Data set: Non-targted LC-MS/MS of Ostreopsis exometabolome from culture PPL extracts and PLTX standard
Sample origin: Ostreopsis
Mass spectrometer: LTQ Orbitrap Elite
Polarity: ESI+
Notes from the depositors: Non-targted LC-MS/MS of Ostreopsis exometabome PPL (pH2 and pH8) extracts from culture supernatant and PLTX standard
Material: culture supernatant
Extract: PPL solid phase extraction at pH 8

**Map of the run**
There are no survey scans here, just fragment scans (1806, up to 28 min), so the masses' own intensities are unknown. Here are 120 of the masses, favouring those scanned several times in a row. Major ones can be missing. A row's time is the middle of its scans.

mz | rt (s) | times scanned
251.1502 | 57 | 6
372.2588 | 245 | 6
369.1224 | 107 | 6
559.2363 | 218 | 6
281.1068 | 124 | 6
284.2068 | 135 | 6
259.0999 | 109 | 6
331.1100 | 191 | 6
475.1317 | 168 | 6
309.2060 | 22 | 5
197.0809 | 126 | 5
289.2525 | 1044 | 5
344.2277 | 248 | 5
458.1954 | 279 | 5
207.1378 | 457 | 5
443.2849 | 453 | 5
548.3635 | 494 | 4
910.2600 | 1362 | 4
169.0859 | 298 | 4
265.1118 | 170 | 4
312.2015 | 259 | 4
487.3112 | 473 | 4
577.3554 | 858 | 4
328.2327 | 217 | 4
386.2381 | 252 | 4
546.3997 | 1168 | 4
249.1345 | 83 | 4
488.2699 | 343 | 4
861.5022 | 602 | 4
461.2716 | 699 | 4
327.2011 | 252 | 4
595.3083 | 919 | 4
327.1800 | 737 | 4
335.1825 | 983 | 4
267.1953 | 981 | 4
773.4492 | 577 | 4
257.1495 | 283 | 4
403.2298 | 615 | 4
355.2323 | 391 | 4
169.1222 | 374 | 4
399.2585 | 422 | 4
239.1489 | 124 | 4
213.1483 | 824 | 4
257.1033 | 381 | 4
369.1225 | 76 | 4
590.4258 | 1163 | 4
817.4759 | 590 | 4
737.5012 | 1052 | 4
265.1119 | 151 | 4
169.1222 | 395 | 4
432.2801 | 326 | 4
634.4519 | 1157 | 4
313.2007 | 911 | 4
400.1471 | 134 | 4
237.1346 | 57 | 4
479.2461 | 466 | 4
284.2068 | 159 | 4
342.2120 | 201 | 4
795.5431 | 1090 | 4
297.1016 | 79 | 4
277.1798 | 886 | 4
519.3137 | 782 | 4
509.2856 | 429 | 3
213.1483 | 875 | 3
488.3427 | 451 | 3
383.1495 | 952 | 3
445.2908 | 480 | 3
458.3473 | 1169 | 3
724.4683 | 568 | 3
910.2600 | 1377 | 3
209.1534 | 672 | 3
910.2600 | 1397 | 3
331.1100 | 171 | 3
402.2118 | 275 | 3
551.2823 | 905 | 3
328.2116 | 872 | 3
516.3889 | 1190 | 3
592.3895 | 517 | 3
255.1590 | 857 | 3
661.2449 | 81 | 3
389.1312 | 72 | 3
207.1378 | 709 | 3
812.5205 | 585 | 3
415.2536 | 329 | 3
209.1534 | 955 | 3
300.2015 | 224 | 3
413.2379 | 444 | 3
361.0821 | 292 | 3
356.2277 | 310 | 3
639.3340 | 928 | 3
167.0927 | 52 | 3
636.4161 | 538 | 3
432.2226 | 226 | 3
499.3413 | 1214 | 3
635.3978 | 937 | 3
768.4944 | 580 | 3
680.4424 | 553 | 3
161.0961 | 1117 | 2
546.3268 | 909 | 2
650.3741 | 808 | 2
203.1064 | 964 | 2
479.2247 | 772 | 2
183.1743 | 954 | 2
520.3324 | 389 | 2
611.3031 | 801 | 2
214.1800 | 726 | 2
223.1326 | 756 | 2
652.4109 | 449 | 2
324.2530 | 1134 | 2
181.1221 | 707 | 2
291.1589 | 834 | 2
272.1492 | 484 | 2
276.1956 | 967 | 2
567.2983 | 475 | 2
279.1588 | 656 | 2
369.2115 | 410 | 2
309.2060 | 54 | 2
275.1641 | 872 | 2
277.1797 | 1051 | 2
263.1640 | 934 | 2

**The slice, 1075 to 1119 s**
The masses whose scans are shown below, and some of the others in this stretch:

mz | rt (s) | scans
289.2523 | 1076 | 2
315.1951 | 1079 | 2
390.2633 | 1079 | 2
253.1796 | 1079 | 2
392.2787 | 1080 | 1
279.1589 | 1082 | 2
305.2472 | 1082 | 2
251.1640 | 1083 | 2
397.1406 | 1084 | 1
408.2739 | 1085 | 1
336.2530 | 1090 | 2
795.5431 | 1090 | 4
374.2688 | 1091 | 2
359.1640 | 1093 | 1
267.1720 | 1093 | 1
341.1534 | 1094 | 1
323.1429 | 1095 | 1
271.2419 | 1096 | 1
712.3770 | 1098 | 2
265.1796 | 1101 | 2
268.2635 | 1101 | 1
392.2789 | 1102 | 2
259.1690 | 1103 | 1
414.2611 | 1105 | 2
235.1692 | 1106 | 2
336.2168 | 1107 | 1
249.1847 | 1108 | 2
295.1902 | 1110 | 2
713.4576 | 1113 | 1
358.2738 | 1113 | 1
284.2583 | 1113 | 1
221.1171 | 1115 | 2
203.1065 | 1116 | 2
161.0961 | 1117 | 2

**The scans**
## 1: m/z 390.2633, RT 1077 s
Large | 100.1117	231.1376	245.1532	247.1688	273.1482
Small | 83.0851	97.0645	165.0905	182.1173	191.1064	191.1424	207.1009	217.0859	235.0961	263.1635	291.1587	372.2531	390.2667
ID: Likely formula C23H35NO4 ([M+H]+, ion C23H36NO4+). (p = 0.85).
Peak assignments: 83.0851: C6H11+ | 97.0645: C6H9O+ | 100.1117: C6H14N+ | 165.0905: C10H13O2+ | 182.1173: C10H16NO2+ | 191.1064: C12H15O2+ | 191.1424: C13H19O+ | 207.1009: C12H15O3+ | 217.0859: C13H13O3+ | 231.1376: C15H19O2+ | 235.0961: C13H15O4+ | 245.1532: C16H21O2+ | 247.1688: C16H23O2+ | 263.1635: C16H23O3+ | 273.1482: C17H21O3+ | 291.1587: C17H23O4+ loss of C6H13N | 372.2531: C23H34NO3+ loss of H2O | 390.2667: C23H36NO4+ (precursor)

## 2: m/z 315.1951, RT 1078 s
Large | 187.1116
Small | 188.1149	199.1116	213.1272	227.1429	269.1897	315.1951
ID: [M+H]+, C20H26O3, CC(C)c1ccc2c(c1)C(=O)CC1C(C)(C(=O)O)CCCC21C, 1,4a-dimethyl-9-oxo-7-propan-2-yl-3,4,10,10a-tetrahydro-2H-phenanthrene-1-carboxylic acid [level 2] No standard was run, so an isomer is possible.
Peak assignments: 187.1116: C13H15O+ | 199.1116: C14H15O+ | 213.1272: C15H17O+ | 227.1429: C16H19O+ loss of C4H8O2 | 269.1897: C19H25O+ loss of CH2O2 | 315.1951: C20H27O3+ (precursor)

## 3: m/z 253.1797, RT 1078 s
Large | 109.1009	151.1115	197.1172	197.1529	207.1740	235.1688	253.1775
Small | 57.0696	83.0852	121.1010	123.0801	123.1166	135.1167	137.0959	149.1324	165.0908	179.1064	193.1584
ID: Likely formula C15H24O3 ([M+H]+, ion C15H25O3+). (p = 0.95).
Peak assignments: 57.0696: C4H9+ | 83.0852: C6H11+ | 109.1009: C8H13+ | 121.1010: C9H13+ | 123.0801: C8H11O+ | 123.1166: C9H15+ | 135.1167: C10H15+ | 137.0959: C9H13O+ | 149.1324: C11H17+ | 151.1115: C10H15O+ | 165.0908: C10H13O2+ loss of C5H12O | 179.1064: C11H15O2+ loss of C4H10O | 193.1584: C13H21O+ loss of C2H4O2 | 197.1172: C11H17O3+ loss of C4H8 | 197.1529: C12H21O2+ loss of C3H4O | 207.1740: C14H23O+ loss of CH2O2 | 235.1688: C15H23O2+ loss of H2O | 253.1775: C15H25O3+ (precursor)

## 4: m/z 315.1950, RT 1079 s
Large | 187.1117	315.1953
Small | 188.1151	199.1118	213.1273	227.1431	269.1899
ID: Neutral formula C20H26O3 ([M+H]+); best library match 1,4a-dimethyl-9-oxo-7-propan-2-yl-3,4,10,10a-tetrahydro-2H-phenanthrene-1-carboxylic acid, SMILES CC(C)c1ccc2c(c1)C(=O)CC1C(C)(C(=O)O)CCCC21C. A positional isomer or stereoisomer could give the same spectrum.
Peak assignments: 187.1117: C13H15O+ | 199.1118: C14H15O+ | 213.1273: C15H17O+ | 227.1431: C16H19O+ loss of C4H8O2 | 269.1899: C19H25O+ loss of CH2O2 | 315.1953: C20H27O3+ (precursor)

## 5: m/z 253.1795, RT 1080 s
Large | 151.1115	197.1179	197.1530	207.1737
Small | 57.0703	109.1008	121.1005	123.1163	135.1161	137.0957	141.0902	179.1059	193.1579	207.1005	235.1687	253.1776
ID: Likely formula C15H24O3 ([M+H]+, ion C15H25O3+). (p = 0.95).
Peak assignments: 57.0703: C4H9+ | 109.1008: C8H13+ | 121.1005: C9H13+ | 123.1163: C9H15+ | 135.1161: C10H15+ | 137.0957: C9H13O+ | 141.0902: C8H13O2+ | 151.1115: C10H15O+ | 179.1059: C11H15O2+ loss of C4H10O | 193.1579: C13H21O+ loss of C2H4O2 | 197.1179: C11H17O3+ loss of C4H8 | 197.1530: C12H21O2+ loss of C3H4O | 207.1737: C14H23O+ loss of CH2O2 | 235.1687: C15H23O2+ loss of H2O | 253.1776: C15H25O3+ (precursor)

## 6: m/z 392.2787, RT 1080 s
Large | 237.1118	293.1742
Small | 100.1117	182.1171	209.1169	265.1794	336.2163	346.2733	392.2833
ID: Likely formula C23H37NO4 ([M+H]+, ion C23H38NO4+). (p = 0.90).
Peak assignments: 100.1117: C6H14N+ | 182.1171: C10H16NO2+ | 209.1169: C12H17O3+ | 237.1118: C13H17O4+ | 265.1794: C16H25O3+ | 293.1742: C17H25O4+ loss of C6H13N | 336.2163: C19H30NO4+ loss of C4H8 | 346.2733: C22H36NO2+ loss of CH2O2 | 392.2833: C23H38NO4+ (precursor)

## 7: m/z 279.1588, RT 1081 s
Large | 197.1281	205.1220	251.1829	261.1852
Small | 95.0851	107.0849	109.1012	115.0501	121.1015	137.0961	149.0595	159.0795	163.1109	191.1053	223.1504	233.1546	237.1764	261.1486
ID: The ion is C16H23O4+. (p = 1.00).
Peak assignments: 95.0851: C7H11+ | 107.0849: C8H11+ | 109.1012: C8H13+ | 121.1015: C9H13+ | 137.0961: C9H13O+ | 149.0595: C9H9O2+ | 159.0795: C11H11O+ | 163.1109: C11H15O+ | 205.1220: C13H17O2+ loss of C3H6O2 | 261.1486: C16H21O3+ loss of H2O

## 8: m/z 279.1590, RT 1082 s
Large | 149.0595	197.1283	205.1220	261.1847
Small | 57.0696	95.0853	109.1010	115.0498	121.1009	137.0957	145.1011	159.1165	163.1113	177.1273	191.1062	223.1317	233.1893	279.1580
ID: Likely formula C16H22O4 ([M+H]+, ion C16H23O4+). (p = 0.93).
Peak assignments: 57.0696: C4H9+ | 95.0853: C7H11+ | 109.1010: C8H13+ | 121.1009: C9H13+ | 137.0957: C9H13O+ | 145.1011: C11H13+ | 149.0595: C9H9O2+ | 159.1165: C12H15+ | 163.1113: C11H15O+ | 177.1273: C12H17O+ | 191.1062: C12H15O2+ loss of C4H8O2 | 205.1220: C13H17O2+ loss of C3H6O2 | 223.1317: C13H19O3+ loss of C3H4O | 279.1580: C16H23O4+ (precursor)
Possible structures for C16H22O4 [M+H]+ (probability): Dibutyl phthalate, CCCCOC(=O)c1ccccc1C(=O)OCCCC, p=12% | [propanoyloxy-(4-propan-2-ylphenyl)methyl] propanoate, CCC(=O)OC(OC(=O)CC)c1ccc(C(C)C)cc1, p=4% | other, p=84%

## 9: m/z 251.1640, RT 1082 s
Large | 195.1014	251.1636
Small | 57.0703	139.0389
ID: The ion is C15H23O3+. (p = 1.00).
Peak assignments: 57.0703: C4H9+ | 139.0389: C7H7O3+ | 195.1014: C11H15O3+ loss of C4H8 | 251.1636: C15H23O3+ (precursor)

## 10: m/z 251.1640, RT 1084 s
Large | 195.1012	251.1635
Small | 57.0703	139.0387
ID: The ion is C15H23O3+. (p = 1.00). Class: Benzene and substituted derivatives.
Peak assignments: 57.0703: C4H9+ | 139.0387: C7H7O3+ | 195.1012: C11H15O3+ loss of C4H8 | 251.1635: C15H23O3+ (precursor)

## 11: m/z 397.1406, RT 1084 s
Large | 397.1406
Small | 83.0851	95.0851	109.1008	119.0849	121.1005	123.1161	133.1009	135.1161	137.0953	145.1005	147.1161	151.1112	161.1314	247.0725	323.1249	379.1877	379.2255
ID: Ion formula probably C21H26KO5+. (p = 0.60).
Peak assignments: 83.0851: C6H11+ | 95.0851: C7H11+ | 109.1008: C8H13+ | 119.0849: C9H11+ | 121.1005: C9H13+ | 123.1161: C9H15+ | 133.1009: C10H13+ | 135.1161: C10H15+ | 137.0953: C9H13O+ | 145.1005: C11H13+ | 147.1161: C11H15+ | 151.1112: C10H15O+ | 161.1314: C12H17+ | 247.0725: C12H16KO3+ | 397.1406: C21H26KO5+ (precursor)

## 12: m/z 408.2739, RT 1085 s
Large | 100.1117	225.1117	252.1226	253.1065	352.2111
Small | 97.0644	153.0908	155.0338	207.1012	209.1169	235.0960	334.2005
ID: Likely formula C23H37NO5 ([M+H]+, ion C23H38NO5+). (p = 0.88).
Peak assignments: 97.0644: C6H9O+ | 100.1117: C6H14N+ | 153.0908: C9H13O2+ | 155.0338: C7H7O4+ | 207.1012: C12H15O3+ | 209.1169: C12H17O3+ | 225.1117: C12H17O4+ | 235.0960: C13H15O4+ | 252.1226: C13H18NO4+ | 253.1065: C13H17O5+ | 334.2005: C19H28NO4+ loss of C4H10O | 352.2111: C19H30NO5+ loss of C4H8

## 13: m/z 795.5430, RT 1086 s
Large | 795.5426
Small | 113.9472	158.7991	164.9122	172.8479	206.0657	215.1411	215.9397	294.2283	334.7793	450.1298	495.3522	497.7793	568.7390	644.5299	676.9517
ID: Ion formula probably C39H80NaO14+. Another ion of the same compound would help confirm this.

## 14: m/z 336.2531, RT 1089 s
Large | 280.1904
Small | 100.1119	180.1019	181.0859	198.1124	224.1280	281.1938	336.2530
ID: Likely formula C20H33NO3 ([M+H]+, ion C20H34NO3+). (p = 0.97).
Peak assignments: 100.1119: C6H14N+ | 180.1019: C10H14NO2+ | 181.0859: C10H13O3+ | 198.1124: C10H16NO3+ | 224.1280: C12H18NO3+ | 280.1904: C16H26NO3+ loss of C4H8 | 336.2530: C20H34NO3+ (precursor)

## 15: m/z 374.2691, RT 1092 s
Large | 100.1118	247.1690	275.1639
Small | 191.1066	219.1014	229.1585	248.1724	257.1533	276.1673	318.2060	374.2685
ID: Likely formula C23H35NO3 ([M+H]+, ion C23H36NO3+). (p = 0.88).
Peak assignments: 100.1118: C6H14N+ | 191.1066: C12H15O2+ | 219.1014: C13H15O3+ | 229.1585: C16H21O+ | 247.1690: C16H23O2+ | 257.1533: C17H21O2+ | 275.1639: C17H23O3+ loss of C6H13N | 318.2060: C19H28NO3+ loss of C4H8 | 374.2685: C23H36NO3+ (precursor)

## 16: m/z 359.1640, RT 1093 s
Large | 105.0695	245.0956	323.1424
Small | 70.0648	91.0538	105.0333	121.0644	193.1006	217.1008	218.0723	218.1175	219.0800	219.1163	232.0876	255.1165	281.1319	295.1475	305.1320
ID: Precursor loses 2 H2O to 323.1424, 3 H2O to 305.1320, CH2O2 + H2O to 295.1475. Fragments with one fitting formula: 121.0644 C8H9O+, 105.0695 C8H9+, 91.0538 C7H7+, 70.0648 C4H8N+.

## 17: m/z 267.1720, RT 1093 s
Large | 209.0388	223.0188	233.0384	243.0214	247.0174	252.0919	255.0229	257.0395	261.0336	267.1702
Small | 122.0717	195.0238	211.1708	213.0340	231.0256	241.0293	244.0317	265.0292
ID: Ion formula probably C12H28O4P+. This scan alone may not settle the call.

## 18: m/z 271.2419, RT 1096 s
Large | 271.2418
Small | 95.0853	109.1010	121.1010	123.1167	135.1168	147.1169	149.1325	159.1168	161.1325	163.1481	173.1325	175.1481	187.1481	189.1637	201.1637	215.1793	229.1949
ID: The ion is C20H31+. (p = 1.00).
Peak assignments: 95.0853: C7H11+ | 109.1010: C8H13+ | 121.1010: C9H13+ | 123.1167: C9H15+ | 135.1168: C10H15+ | 147.1169: C11H15+ | 149.1325: C11H17+ | 159.1168: C12H15+ | 161.1325: C12H17+ | 163.1481: C12H19+ | 173.1325: C13H17+ loss of C7H14 | 175.1481: C13H19+ loss of C7H12 | 187.1481: C14H19+ loss of C6H12 | 189.1637: C14H21+ loss of C6H10 | 201.1637: C15H21+ loss of C5H10 | 215.1793: C16H23+ loss of C4H8 | 229.1949: C17H25+ loss of C3H6 | 271.2418: C20H31+ (precursor)

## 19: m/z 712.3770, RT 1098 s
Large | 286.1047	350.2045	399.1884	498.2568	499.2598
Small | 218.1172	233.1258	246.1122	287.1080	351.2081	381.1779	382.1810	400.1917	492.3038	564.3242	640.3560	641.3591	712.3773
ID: Likely formula C36H55N3O10 ([M+Na]+, ion C36H55N3NaO10+). (p = 0.82). Class: Peptidomimetics.
Peak assignments: 218.1172: C13H16NO2+ | 233.1258: C11H18N2NaO2+ | 246.1122: C14H16NO3+ | 286.1047: C14H17NNaO4+ | 350.2045: C16H29N3NaO4+ | 381.1779: C20H26N2NaO4+ | 399.1884: C20H28N2NaO5+ | 492.3038: C24H43N3NaO6+ | 498.2568: C25H37N3NaO6+ | 564.3242: C27H47N3NaO8+ | 712.3773: C36H55N3NaO10+ (precursor)

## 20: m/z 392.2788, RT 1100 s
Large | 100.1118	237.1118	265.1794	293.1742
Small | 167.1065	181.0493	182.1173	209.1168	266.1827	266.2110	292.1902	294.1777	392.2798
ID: The ion is C23H38NO4+. (p = 0.94).
Peak assignments: 100.1118: C6H14N+ | 167.1065: C10H15O2+ | 181.0493: C9H9O4+ | 182.1173: C10H16NO2+ | 209.1168: C12H17O3+ | 237.1118: C13H17O4+ | 265.1794: C16H25O3+ | 266.2110: C16H28NO2+ | 292.1902: C17H26NO3+ | 293.1742: C17H25O4+ loss of C6H13N | 392.2798: C23H38NO4+ (precursor)

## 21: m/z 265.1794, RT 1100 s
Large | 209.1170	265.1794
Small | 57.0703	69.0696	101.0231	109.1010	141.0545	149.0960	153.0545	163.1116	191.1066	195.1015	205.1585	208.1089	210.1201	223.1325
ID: The ion is C16H25O3+. (p = 0.99).
Peak assignments: 57.0703: C4H9+ | 69.0696: C5H9+ | 101.0231: C4H5O3+ | 109.1010: C8H13+ | 141.0545: C7H9O3+ | 149.0960: C10H13O+ | 153.0545: C8H9O3+ | 163.1116: C11H15O+ | 191.1066: C12H15O2+ loss of C4H10O | 195.1015: C11H15O3+ loss of C5H10 | 205.1585: C14H21O+ loss of C2H4O2 | 209.1170: C12H17O3+ loss of C4H8 | 223.1325: C13H19O3+ loss of C3H6 | 265.1794: C16H25O3+ (precursor)

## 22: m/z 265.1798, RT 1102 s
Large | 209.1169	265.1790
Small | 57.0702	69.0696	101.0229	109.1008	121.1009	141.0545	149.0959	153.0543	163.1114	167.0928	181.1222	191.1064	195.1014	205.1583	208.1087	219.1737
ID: The ion is C16H25O3+. (p = 0.99).
Peak assignments: 57.0702: C4H9+ | 69.0696: C5H9+ | 101.0229: C4H5O3+ | 109.1008: C8H13+ | 121.1009: C9H13+ | 141.0545: C7H9O3+ | 149.0959: C10H13O+ | 153.0543: C8H9O3+ | 163.1114: C11H15O+ | 181.1222: C11H17O2+ loss of C5H8O | 191.1064: C12H15O2+ loss of C4H10O | 195.1014: C11H15O3+ loss of C5H10 | 205.1583: C14H21O+ loss of C2H4O2 | 209.1169: C12H17O3+ loss of C4H8 | 219.1737: C15H23O+ loss of CH2O2 | 265.1790: C16H25O3+ (precursor)

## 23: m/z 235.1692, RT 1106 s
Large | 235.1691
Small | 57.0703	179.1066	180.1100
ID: C15H22O2, seen as [M+H]+; assigned to 3,5-Ditert-butyl-4-hydroxybenzaldehyde, CC(C)(C)c1cc(C=O)cc(C(C)(C)C)c1O. (p = 0.91).
Peak assignments: 57.0703: C4H9+ | 179.1066: C11H15O2+ loss of C4H8 | 235.1691: C15H23O2+ (precursor)
Possible structures for C15H22O2 [M+H]+ (probability): 3,5-Ditert-butyl-4-hydroxybenzaldehyde, CC(C)(C)c1cc(C=O)cc(C(C)(C)C)c1O, p=91% | 3,5-Di-tert-butylsalicylaldehyde, CC(C)(C)c1cc(C=O)c(O)c(C(C)(C)C)c1, p=5% | other, p=4%

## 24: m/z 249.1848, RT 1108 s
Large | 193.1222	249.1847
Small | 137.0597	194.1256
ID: Likely 3',5'-Bis(tert-butyl)-4'-hydroxyacetophenone, CC(=O)c1cc(C(C)(C)C)c(O)c(C(C)(C)C)c1 (C16H24O2, [M+H]+). (p = 0.86).
Peak assignments: 137.0597: C8H9O2+ | 193.1222: C12H17O2+ loss of C4H8 | 249.1847: C16H25O2+ (precursor)
Possible structures for C16H24O2 [M+H]+ (probability): 3',5'-Bis(tert-butyl)-4'-hydroxyacetophenone, CC(=O)c1cc(C(C)(C)C)c(O)c(C(C)(C)C)c1, p=86% | 1-(3,5-dibutyl-4-hydroxyphenyl)ethanone, CCCCc1cc(C(C)=O)cc(CCCC)c1O, p=4% | other, p=10%

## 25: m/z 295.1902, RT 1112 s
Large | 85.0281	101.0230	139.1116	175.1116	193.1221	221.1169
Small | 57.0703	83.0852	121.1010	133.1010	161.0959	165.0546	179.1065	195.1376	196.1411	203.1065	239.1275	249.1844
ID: Likely formula C17H26O4 ([M+H]+, ion C17H27O4+). (p = 0.87).
Peak assignments: 57.0703: C4H9+ | 83.0852: C6H11+ | 85.0281: C4H5O2+ | 101.0230: C4H5O3+ | 121.1010: C9H13+ | 133.1010: C10H13+ | 139.1116: C9H15O+ | 161.0959: C11H13O+ | 165.0546: C9H9O3+ | 175.1116: C12H15O+ | 179.1065: C11H15O2+ | 193.1221: C12H17O2+ | 195.1376: C12H19O2+ | 221.1169: C13H17O3+ loss of C4H10O | 239.1275: C13H19O4+ loss of C4H8 | 249.1844: C16H25O2+ loss of CH2O2

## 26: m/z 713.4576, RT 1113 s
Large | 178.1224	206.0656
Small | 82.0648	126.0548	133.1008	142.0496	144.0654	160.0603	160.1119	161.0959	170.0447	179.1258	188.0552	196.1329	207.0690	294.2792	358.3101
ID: Ion formula probably C37H65N2O11+. (p = 0.79).
Peak assignments: 82.0648: C5H8N+ | 126.0548: C6H8NO2+ | 133.1008: C10H13+ | 142.0496: C6H8NO3+ | 144.0654: C6H10NO3+ | 160.0603: C6H10NO4+ | 160.1119: C11H14N+ | 161.0959: C11H13O+ | 170.0447: C7H8NO4+ | 178.1224: C11H16NO+ | 188.0552: C7H10NO5+ | 196.1329: C11H18NO2+ | 206.0656: C7H12NO6+ | 294.2792: C19H36NO+ | 358.3101: C24H40NO+

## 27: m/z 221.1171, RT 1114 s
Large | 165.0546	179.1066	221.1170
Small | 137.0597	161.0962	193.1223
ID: The ion is C13H17O3+. (p = 1.00).
Peak assignments: 137.0597: C8H9O2+ loss of C5H8O | 161.0962: C11H13O+ loss of C2H4O2 | 165.0546: C9H9O3+ loss of C4H8 | 179.1066: C11H15O2+ loss of C2H2O | 193.1223: C12H17O2+ loss of CO | 221.1170: C13H17O3+ (precursor)

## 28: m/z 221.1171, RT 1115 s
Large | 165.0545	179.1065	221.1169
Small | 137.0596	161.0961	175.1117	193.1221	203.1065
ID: The ion is C13H17O3+. (p = 1.00).
Peak assignments: 137.0596: C8H9O2+ loss of C5H8O | 161.0961: C11H13O+ loss of C2H4O2 | 165.0545: C9H9O3+ loss of C4H8 | 175.1117: C12H15O+ loss of CH2O2 | 179.1065: C11H15O2+ loss of C2H2O | 193.1221: C12H17O2+ loss of CO | 203.1065: C13H15O2+ loss of H2O | 221.1169: C13H17O3+ (precursor)

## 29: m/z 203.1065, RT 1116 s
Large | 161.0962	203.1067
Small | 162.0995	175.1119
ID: The ion is C13H15O2+. (p = 1.00).
Peak assignments: 161.0962: C11H13O+ loss of C2H2O | 175.1119: C12H15O+ loss of CO | 203.1067: C13H15O2+ (precursor)

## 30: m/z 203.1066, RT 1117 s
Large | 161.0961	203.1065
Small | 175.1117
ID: The ion is C13H15O2+. (p = 1.00).
Peak assignments: 161.0961: C11H13O+ loss of C2H2O | 175.1117: C12H15O+ loss of CO | 203.1065: C13H15O2+ (precursor)

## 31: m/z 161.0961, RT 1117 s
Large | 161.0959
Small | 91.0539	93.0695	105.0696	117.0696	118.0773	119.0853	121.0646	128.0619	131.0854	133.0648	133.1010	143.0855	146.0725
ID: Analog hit: 4-Phenyl-3-buten-2-one | CC(=O)C=Cc1ccccc1 | [M+H]+ | delta +14.0157 | +CH2. 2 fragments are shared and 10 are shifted. Ion C11H13O+, neutral C11H12O. Probably one more CH2 (methylated form or homolog); the site is not known. The formula is firmer than the structure.
Peak assignments: 91.0539: C7H7+ loss of C4H6O | 93.0695: C7H9+ loss of C4H4O | 105.0696: C8H9+ loss of C3H4O | 117.0696: C9H9+ loss of C2H4O | 119.0853: C9H11+ loss of C2H2O | 121.0646: C8H9O+ loss of C3H4 | 131.0854: C10H11+ loss of CH2O | 133.1010: C10H13+ loss of CO | 143.0855: C11H11+ loss of H2O | 146.0725: C10H10O+• | 161.0959: C11H13O+ (precursor)

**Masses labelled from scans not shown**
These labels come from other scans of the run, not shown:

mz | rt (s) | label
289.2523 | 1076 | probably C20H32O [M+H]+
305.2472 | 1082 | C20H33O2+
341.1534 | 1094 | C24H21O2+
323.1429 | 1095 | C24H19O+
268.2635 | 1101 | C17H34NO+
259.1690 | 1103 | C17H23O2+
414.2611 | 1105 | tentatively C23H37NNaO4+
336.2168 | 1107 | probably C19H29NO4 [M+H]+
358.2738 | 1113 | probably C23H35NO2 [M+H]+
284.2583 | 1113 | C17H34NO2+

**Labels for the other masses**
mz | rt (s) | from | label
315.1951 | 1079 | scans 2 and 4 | putatively 1,4a-dimethyl-9-oxo-7-propan-2-yl-3,4,10,10a-tetrahydro-2H-phenanthrene-1-carboxylic acid, C20H26O3 [M+H]+
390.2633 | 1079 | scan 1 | probably C23H35NO4 [M+H]+
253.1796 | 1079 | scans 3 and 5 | probably C15H24O3 [M+H]+
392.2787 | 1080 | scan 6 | probably C23H37NO4 [M+H]+
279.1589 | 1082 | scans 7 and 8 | probably C16H22O4 [M+H]+
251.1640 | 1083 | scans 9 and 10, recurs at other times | C15H23O3+ (perhaps background, or a peak's tail)
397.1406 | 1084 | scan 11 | tentatively C21H26KO5+
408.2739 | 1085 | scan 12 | probably C23H37NO5 [M+H]+
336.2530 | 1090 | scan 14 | probably C20H33NO3 [M+H]+
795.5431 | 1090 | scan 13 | tentatively C39H80NaO14+
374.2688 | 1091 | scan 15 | probably C23H35NO3 [M+H]+
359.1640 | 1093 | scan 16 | no label
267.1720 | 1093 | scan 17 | tentatively C12H28O4P+
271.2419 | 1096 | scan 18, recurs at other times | C20H31+ (perhaps background, or a peak's tail)
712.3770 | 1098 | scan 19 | probably C36H55N3O10 [M+Na]+
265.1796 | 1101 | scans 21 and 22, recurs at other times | C16H25O3+ (perhaps background, or a peak's tail)
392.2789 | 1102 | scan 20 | C23H38NO4+
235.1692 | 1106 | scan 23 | 3,5-Ditert-butyl-4-hydroxybenzaldehyde, C15H22O2 [M+H]+, usually a lab contaminant
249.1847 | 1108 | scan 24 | likely 3',5'-Bis(tert-butyl)-4'-hydroxyacetophenone, C16H24O2 [M+H]+, usually a lab contaminant
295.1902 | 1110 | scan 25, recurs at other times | probably C17H26O4 [M+H]+ (perhaps background, or a peak's tail)
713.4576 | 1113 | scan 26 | tentatively C37H65N2O11+
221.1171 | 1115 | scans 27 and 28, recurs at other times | C13H17O3+ (perhaps background, or a peak's tail)
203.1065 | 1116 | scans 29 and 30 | C13H15O2+
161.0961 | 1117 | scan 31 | probably C11H12O [M+H]+